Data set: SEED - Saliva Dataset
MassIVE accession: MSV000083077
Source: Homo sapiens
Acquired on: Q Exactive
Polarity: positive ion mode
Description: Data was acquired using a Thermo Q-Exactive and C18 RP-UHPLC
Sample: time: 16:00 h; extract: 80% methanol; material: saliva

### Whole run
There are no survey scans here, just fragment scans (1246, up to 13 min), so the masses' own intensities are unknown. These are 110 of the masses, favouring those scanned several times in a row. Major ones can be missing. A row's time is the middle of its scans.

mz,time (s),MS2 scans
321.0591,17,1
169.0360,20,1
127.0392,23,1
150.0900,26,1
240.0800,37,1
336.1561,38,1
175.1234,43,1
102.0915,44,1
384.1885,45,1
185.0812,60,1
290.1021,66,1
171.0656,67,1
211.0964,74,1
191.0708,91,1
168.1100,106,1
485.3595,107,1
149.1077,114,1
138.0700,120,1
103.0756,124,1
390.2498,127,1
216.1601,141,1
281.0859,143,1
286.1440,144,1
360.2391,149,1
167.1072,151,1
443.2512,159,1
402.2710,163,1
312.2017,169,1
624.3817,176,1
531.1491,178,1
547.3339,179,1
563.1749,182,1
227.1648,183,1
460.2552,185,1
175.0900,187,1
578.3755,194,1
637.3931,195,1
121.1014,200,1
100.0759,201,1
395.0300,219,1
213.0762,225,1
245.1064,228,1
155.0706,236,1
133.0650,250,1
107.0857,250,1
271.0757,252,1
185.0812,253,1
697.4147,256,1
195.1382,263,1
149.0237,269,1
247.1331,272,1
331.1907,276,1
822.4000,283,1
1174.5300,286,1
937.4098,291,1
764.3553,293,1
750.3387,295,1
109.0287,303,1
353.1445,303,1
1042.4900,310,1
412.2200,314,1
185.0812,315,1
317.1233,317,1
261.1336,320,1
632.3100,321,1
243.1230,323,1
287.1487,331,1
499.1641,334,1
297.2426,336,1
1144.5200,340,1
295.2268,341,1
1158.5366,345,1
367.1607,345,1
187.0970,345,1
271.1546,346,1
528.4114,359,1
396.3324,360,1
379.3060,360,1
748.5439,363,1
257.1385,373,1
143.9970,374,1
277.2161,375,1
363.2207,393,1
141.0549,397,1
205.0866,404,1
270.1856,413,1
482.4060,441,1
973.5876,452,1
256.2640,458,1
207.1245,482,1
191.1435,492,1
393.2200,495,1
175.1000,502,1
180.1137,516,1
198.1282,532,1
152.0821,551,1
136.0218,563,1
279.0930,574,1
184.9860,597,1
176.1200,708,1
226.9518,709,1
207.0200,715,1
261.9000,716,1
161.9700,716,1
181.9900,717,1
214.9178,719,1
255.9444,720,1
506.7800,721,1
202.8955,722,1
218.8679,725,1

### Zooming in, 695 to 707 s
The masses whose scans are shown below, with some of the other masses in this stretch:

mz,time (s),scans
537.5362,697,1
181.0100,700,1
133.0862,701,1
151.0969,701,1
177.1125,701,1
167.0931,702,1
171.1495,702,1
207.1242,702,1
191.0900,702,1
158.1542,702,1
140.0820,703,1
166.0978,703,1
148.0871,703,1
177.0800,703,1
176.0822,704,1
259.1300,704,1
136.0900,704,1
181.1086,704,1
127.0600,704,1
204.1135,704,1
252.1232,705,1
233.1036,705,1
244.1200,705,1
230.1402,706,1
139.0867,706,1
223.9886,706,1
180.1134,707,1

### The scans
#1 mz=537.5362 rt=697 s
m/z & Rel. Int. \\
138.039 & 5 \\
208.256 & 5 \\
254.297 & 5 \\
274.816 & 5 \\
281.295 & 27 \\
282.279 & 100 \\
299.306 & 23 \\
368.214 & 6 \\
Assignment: Likely N-[2-(hexadecanoylamino)ethyl]hexadecanamide, CCCCCCCCCCCCCCCC(=O)NCCNC(=O)CCCCCCCCCCCCCCC or a close isomer (C34H68N2O2, [M+H]+). (p = 0.72). Likely class: Fatty Acyls.
Peak formulas, by exact mass: 299.306 C18H39N2O+; 282.279 C18H36NO+; 281.295 C18H37N2+

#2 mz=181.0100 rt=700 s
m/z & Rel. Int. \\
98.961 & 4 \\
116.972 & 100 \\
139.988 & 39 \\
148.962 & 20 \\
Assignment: Likely inorganic or metal-containing ion. (p = 0.80)

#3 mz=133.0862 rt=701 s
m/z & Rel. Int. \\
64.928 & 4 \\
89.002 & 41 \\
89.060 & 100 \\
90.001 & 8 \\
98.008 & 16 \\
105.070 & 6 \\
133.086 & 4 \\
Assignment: [M+H]+ of C6H12O3, probably Paraldehyde, CC1OC(C)OC(C)O1. (p = 0.71).
Peak formulas, by exact mass: 133.086 C6H13O3+ precursor; 89.060 C4H9O2+ (loss of C2H4O)
Possible structures for C6H12O3 [M+H]+ (probability): 71% Paraldehyde, CC1OC(C)OC(C)O1; 8% 9-Crown-3, C1COCCOCCO1; 21% not listed

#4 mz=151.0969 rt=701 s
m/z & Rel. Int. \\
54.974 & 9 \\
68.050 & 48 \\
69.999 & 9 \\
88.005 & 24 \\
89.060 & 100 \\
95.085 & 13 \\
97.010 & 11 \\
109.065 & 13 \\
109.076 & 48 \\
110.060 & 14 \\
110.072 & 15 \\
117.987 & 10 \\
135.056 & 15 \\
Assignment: [M+H]+ of C6H14O4, probably Triethylene glycol, OCCOCCOCCO.

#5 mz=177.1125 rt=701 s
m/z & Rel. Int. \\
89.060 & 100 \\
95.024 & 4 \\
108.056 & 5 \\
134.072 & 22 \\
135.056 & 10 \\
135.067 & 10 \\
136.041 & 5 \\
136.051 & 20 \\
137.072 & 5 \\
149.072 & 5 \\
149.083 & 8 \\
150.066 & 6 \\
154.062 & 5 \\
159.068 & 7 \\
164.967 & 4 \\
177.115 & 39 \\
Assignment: The ion is C8H17O4+. (p = 0.97).
Peak formulas, by exact mass: 177.115 C8H17O4+ precursor; 89.060 C4H9O2+ (loss of C4H8O2)

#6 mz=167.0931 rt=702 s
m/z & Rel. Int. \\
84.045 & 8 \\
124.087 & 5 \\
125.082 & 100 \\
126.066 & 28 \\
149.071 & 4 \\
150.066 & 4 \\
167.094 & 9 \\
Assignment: The ion is C7H11N4O+. (p = 0.98). Likely class: Organonitrogen compounds.
Peak formulas, by exact mass: 167.094 C7H11N4O+ precursor; 150.066 C7H8N3O+ (loss of NH3); 126.066 C5H8N3O+ (loss of C2H3N); 125.082 C5H9N4+ (loss of C2H2O); 124.087 C6H10N3+ (loss of HNCO); 84.045 C4H6NO+ (loss of C3H5N3)

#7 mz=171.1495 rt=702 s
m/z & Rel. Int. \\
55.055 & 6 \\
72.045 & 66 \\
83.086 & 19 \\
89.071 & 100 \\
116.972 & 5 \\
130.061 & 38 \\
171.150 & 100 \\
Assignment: C9H19N2O+; most likely C9H18N2O as [M+H]+. No structure assigned. (p = 0.88).
Peak formulas, by exact mass: 171.150 C9H19N2O+ precursor; 89.071 C3H9N2O+ (loss of C6H10); 83.086 C6H11+ (loss of C3H8N2O); 72.045 C3H6NO+ (loss of C6H13N); 55.055 C4H7+
Possible structures for C9H18N2O [M+H]+ (probability): 22% 3-Cyclohexyl-1,1-dimethylurea, CN(C)C(=O)NC1CCCCC1; 78% not listed

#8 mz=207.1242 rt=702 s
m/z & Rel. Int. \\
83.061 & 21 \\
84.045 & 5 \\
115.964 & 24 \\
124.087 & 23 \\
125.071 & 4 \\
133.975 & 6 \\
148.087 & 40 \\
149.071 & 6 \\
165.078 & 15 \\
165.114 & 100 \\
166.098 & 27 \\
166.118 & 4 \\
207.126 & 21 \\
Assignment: The ion is C10H15N4O+. (p = 0.95).
Peak formulas, by exact mass: 207.126 C10H15N4O+ precursor; 166.098 C8H12N3O+ (loss of C2H3N); 165.114 C8H13N4+ (loss of C2H2O); 165.078 C7H9N4O+ (loss of C3H6); 149.071 C8H9N2O+ (loss of C2H6N2); 148.087 C8H10N3+ (loss of C2H5NO); 125.071 C6H9N2O+ (loss of C4H6N2); 124.087 C6H10N3+ (loss of C4H5NO); 84.045 C4H6NO+; 83.061 C4H7N2+

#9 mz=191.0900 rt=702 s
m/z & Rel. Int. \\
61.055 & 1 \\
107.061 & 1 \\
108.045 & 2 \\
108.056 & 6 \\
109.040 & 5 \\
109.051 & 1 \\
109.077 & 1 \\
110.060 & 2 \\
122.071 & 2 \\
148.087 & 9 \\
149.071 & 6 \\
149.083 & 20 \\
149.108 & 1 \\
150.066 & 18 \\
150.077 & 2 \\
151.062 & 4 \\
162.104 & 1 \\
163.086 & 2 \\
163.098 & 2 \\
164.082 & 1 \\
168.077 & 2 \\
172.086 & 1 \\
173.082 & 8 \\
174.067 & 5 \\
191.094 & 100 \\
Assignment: Low-mass fragments fit 122.071 C6H8N3+, 110.060 C6H8NO+, 109.040 C5H5N2O+, 108.056 C5H6N3+, 108.045 C6H6NO+, 107.061 C6H7N2+. Formula: undetermined. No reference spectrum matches.

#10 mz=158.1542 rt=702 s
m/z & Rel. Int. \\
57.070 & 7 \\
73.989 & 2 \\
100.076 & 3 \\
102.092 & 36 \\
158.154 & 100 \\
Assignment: [M+H]+ of C9H19NO; best candidate, uncertain: N,N-dibutylformamide, CCCCN(C=O)CCCC. (p = 0.51).
Peak formulas, by exact mass: 158.154 C9H20NO+ precursor; 102.092 C5H12NO+ (loss of C4H8); 100.076 C5H10NO+ (loss of C4H10); 57.070 C4H9+
Possible structures for C9H19NO [M+H]+ (probability): 51% N,N-dibutylformamide, CCCCN(C=O)CCCC; 7% N-tert-butyl-2,2-dimethylpropanamide, CC(C)(C)NC(=O)C(C)(C)C; 42% not listed

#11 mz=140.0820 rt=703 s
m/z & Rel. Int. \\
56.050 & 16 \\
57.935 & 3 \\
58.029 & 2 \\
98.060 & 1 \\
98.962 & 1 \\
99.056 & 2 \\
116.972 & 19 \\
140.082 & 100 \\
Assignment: C6H10N3O+; most likely C6H9N3O as [M+H]+. No structure assigned.

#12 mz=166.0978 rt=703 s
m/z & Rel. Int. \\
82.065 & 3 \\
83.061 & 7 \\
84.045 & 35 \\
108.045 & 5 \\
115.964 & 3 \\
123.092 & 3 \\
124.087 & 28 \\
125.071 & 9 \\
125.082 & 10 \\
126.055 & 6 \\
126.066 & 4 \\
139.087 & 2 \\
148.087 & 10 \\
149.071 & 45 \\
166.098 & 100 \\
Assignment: The ion is C8H12N3O+. (p = 1.00).
Peak formulas, by exact mass: 166.098 C8H12N3O+ precursor; 149.071 C8H9N2O+ (loss of NH3); 148.087 C8H10N3+ (loss of H2O); 139.087 C7H11N2O+ (loss of HCN); 126.066 C5H8N3O+ (loss of C3H4); 125.071 C6H9N2O+ (loss of C2H3N); 124.087 C6H10N3+ (loss of C2H2O); 123.092 C7H11N2+ (loss of HNCO); 108.045 C6H6NO+ (loss of C2H6N2); 84.045 C4H6NO+ (loss of C4H6N2); 83.061 C4H7N2+ (loss of C4H5NO); 82.065 C5H8N+ (loss of C3H4N2O)

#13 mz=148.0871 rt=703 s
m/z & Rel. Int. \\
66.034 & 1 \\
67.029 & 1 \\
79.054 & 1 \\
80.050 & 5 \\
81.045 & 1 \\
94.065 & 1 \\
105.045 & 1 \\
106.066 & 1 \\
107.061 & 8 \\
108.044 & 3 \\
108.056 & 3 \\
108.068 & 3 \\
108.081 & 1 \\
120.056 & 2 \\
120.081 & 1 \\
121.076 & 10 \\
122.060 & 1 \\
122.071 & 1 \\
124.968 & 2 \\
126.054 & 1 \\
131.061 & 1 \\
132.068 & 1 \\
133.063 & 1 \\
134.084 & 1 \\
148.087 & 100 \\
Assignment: The ion is C8H10N3+. (p = 1.00).
Peak formulas, by exact mass: 148.087 C8H10N3+ precursor; 131.061 C8H7N2+ (loss of NH3); 122.071 C6H8N3+ (loss of C2H2); 121.076 C7H9N2+ (loss of HCN); 120.056 C6H6N3+ (loss of C2H4); 108.081 C7H10N+ (loss of CN2); 108.068 C6H8N2+•; 108.056 C5H6N3+ (loss of C3H4); 107.061 C6H7N2+ (loss of C2H3N); 106.066 C7H8N+ (loss of CH2N2); 105.045 C6H5N2+ (loss of C2H5N); 94.065 C6H8N+ (loss of C2H2N2); 81.045 C4H5N2+ (loss of C4H5N); 80.050 C5H6N+ (loss of C3H4N2); 79.054 C6H7+ (loss of C2H3N3); 67.029 C3H3N2+ (loss of C5H7N); 66.034 C4H4N+ (loss of C4H6N2)

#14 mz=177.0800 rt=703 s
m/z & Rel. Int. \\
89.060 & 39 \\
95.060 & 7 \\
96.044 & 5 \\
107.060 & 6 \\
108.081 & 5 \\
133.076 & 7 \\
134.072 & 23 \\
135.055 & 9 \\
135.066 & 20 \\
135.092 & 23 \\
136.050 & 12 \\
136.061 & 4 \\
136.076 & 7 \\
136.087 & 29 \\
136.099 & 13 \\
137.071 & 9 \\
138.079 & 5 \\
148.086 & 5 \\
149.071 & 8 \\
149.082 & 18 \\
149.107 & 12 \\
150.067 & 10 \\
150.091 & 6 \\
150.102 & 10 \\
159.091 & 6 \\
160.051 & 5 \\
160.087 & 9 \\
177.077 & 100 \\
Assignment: Tentative composition C8H9N4O+.

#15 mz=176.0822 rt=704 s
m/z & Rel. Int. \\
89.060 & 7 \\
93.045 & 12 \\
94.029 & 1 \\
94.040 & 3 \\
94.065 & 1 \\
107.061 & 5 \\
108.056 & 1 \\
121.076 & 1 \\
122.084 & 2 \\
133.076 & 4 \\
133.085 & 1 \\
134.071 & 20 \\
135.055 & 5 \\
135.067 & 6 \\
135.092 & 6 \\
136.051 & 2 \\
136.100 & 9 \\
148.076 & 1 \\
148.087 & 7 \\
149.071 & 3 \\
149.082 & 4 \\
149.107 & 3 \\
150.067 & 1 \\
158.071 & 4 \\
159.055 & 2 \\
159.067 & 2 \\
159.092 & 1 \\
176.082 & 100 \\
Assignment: The ion is C9H10N3O+. (p = 0.99).
Peak formulas, by exact mass: 176.082 C9H10N3O+ precursor; 159.055 C9H7N2O+ (loss of NH3); 158.071 C9H8N3+ (loss of H2O); 150.067 C7H8N3O+ (loss of C2H2); 149.071 C8H9N2O+ (loss of HCN); 148.087 C8H10N3+ (loss of CO); 136.051 C6H6N3O+ (loss of C3H4); 135.055 C7H7N2O+ (loss of C2H3N); 134.071 C7H8N3+ (loss of C2H2O); 133.076 C8H9N2+ (loss of HNCO); 122.084 C7H10N2+•; 121.076 C7H9N2+ (loss of C2HNO); 108.056 C5H6N3+ (loss of C4H4O); 107.061 C6H7N2+ (loss of C3H3NO); 94.065 C6H8N+ (loss of C3H2N2O); 94.040 C4H4N3+ (loss of C5H6O); 94.029 C5H4NO+ (loss of C4H6N2); 93.045 C5H5N2+ (loss of C4H5NO)

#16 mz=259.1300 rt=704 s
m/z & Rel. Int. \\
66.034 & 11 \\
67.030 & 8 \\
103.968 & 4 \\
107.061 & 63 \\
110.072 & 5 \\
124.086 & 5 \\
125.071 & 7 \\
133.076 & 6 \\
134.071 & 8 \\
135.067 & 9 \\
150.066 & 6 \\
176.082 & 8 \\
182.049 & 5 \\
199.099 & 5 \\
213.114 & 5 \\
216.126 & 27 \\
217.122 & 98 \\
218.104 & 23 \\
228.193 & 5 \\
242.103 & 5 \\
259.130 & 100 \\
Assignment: C12H15N6O+; most likely C12H14N6O as [M+H]+. No structure assigned. A better scan would help confirm this. (p = 0.72).
Peak formulas, by exact mass: 259.130 C12H15N6O+ precursor; 218.104 C10H12N5O+ (loss of C2H3N); 216.126 C11H14N5+ (loss of HNCO); 176.082 C9H10N3O+ (loss of C3H5N3); 150.066 C7H8N3O+; 135.067 C6H7N4+; 134.071 C7H8N3+; 133.076 C8H9N2+; 125.071 C6H9N2O+; 124.086 C6H10N3+; 110.072 C5H8N3+; 107.061 C6H7N2+; 67.030 C3H3N2+; 66.034 C4H4N+

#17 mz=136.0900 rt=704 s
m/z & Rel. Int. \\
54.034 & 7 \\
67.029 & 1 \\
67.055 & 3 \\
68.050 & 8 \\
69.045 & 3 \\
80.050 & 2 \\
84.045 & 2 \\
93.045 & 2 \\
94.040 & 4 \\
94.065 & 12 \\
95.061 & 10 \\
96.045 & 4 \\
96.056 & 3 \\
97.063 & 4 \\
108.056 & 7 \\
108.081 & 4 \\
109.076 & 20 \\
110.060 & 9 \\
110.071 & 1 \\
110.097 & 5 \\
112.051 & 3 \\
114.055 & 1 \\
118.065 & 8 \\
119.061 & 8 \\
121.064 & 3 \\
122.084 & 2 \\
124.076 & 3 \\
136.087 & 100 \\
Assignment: The ion is C7H10N3+. (p = 0.91).
Peak formulas, by exact mass: 136.087 C7H10N3+ precursor; 121.064 C6H7N3+•; 119.061 C7H7N2+ (loss of NH3); 110.071 C5H8N3+ (loss of C2H2); 109.076 C6H9N2+ (loss of HCN); 108.056 C5H6N3+ (loss of C2H4); 96.056 C4H6N3+ (loss of C3H4); 95.061 C5H7N2+ (loss of C2H3N); 94.065 C6H8N+ (loss of CH2N2); 94.040 C4H4N3+ (loss of C3H6); 93.045 C5H5N2+ (loss of C2H5N); 80.050 C5H6N+ (loss of C2H4N2); 69.045 C3H5N2+ (loss of C4H5N); 68.050 C4H6N+ (loss of C3H4N2); 67.055 C5H7+ (loss of C2H3N3); 67.029 C3H3N2+ (loss of C4H7N); 54.034 C3H4N+ (loss of C4H6N2)

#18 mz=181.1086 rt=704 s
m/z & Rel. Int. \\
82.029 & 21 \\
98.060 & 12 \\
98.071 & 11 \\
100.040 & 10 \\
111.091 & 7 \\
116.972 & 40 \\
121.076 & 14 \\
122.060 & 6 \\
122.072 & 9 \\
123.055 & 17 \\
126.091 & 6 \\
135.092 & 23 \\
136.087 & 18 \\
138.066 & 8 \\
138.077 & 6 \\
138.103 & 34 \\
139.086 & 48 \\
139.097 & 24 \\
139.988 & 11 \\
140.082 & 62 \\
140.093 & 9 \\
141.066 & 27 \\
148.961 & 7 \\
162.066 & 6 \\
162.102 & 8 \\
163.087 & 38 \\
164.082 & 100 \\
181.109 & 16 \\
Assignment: The ion is C8H13N4O+. (p = 0.98).
Peak formulas, by exact mass: 181.109 C8H13N4O+ precursor; 164.082 C8H10N3O+ (loss of NH3); 140.082 C6H10N3O+ (loss of C2H3N); 139.097 C6H11N4+ (loss of C2H2O); 139.086 C7H11N2O+ (loss of CH2N2); 138.103 C7H12N3+ (loss of HNCO); 138.066 C6H8N3O+ (loss of C2H5N); 136.087 C7H10N3+ (loss of CH3NO); 126.091 C7H12NO+ (loss of CHN3); 123.055 C6H7N2O+ (loss of C2H6N2); 122.072 C6H8N3+ (loss of C2H5NO); 122.060 C7H8NO+ (loss of CH5N3); 121.076 C7H9N2+ (loss of CH4N2O); 111.091 C6H11N2+ (loss of C2H2N2O); 98.071 C4H8N3+ (loss of C4H5NO); 98.060 C5H8NO+ (loss of C3H5N3); 82.029 C4H4NO+ (loss of C4H9N3)

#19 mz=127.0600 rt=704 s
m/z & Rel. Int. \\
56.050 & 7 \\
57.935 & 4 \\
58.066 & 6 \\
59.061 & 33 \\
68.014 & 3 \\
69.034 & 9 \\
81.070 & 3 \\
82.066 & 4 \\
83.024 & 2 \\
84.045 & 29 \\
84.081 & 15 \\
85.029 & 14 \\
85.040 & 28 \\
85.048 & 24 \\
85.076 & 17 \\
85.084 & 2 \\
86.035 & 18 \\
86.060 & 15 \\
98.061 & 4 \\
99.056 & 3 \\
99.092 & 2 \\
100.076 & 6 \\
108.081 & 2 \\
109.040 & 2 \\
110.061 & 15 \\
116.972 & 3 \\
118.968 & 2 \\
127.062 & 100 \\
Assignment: The ion is C4H7N4O+.

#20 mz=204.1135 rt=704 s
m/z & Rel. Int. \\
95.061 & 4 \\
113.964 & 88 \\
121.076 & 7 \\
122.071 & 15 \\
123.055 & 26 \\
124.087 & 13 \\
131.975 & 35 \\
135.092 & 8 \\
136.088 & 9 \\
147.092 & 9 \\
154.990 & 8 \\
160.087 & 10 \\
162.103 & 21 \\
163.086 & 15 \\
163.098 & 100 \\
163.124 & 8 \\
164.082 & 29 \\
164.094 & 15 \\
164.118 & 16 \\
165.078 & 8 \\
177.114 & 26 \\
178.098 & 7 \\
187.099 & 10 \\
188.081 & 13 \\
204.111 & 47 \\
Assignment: Tentative composition C11H14N3O+. This spectrum alone may not be enough to confirm it.

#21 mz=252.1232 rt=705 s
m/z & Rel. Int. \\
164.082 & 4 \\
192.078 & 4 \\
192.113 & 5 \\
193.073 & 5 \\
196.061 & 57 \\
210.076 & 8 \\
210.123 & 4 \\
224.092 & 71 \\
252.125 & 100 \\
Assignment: Losses from the precursor: C2H4 to 224.092, C3H6 to 210.076, C4H8 to 196.061. Formula candidates: C13H18NO4+, score 0.88. Assuming C13H18NO4+: peaks explained: 224.092 C11H14NO4+, 210.076 C10H12NO4+, 196.061 C9H10NO4+. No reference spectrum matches.

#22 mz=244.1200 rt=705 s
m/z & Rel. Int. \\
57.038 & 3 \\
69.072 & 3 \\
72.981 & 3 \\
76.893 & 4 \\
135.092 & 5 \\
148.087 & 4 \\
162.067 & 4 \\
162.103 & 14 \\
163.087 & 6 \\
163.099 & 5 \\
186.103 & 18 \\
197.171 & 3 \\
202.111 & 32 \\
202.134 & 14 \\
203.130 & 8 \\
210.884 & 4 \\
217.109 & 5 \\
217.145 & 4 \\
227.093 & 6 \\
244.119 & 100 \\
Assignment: Tentative composition C12H14N5O+.

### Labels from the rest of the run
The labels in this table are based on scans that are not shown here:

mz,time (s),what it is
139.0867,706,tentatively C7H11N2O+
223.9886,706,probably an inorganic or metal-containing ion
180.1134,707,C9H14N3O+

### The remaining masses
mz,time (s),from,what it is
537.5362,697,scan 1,"likely N-[2-(hexadecanoylamino)ethyl]hexadecanamide or an isomer, C34H68N2O2 [M+H]+, usually a lab contaminant"
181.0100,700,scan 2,probably an inorganic or metal-containing ion
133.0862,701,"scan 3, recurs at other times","likely Paraldehyde, C6H12O3 [M+H]+ (perhaps background, or a peak's tail)"
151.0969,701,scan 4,"likely Triethylene glycol, C6H14O4 [M+H]+, usually a lab contaminant"
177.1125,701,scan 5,C8H17O4+
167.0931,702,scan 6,C7H11N4O+
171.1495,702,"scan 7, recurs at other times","probably C9H18N2O [M+H]+ (perhaps background, or a peak's tail)"
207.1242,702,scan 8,C10H15N4O+
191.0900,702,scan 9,unknown
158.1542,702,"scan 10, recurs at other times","tentatively N,N-dibutylformamide, C9H19NO [M+H]+, usually a lab contaminant (perhaps background, or a peak's tail)"
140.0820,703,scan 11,probably C6H9N3O [M+H]+
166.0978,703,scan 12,C8H12N3O+
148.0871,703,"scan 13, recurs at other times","C8H10N3+ (perhaps background, or a peak's tail)"
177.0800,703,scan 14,tentatively C8H9N4O+
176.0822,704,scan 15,C9H10N3O+
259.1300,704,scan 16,probably C12H14N6O [M+H]+
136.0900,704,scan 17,C7H10N3+
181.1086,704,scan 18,C8H13N4O+
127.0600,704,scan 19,probably C4H7N4O+
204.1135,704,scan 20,tentatively C11H14N3O+
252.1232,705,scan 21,unknown
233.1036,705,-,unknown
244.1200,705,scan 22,tentatively C12H14N5O+
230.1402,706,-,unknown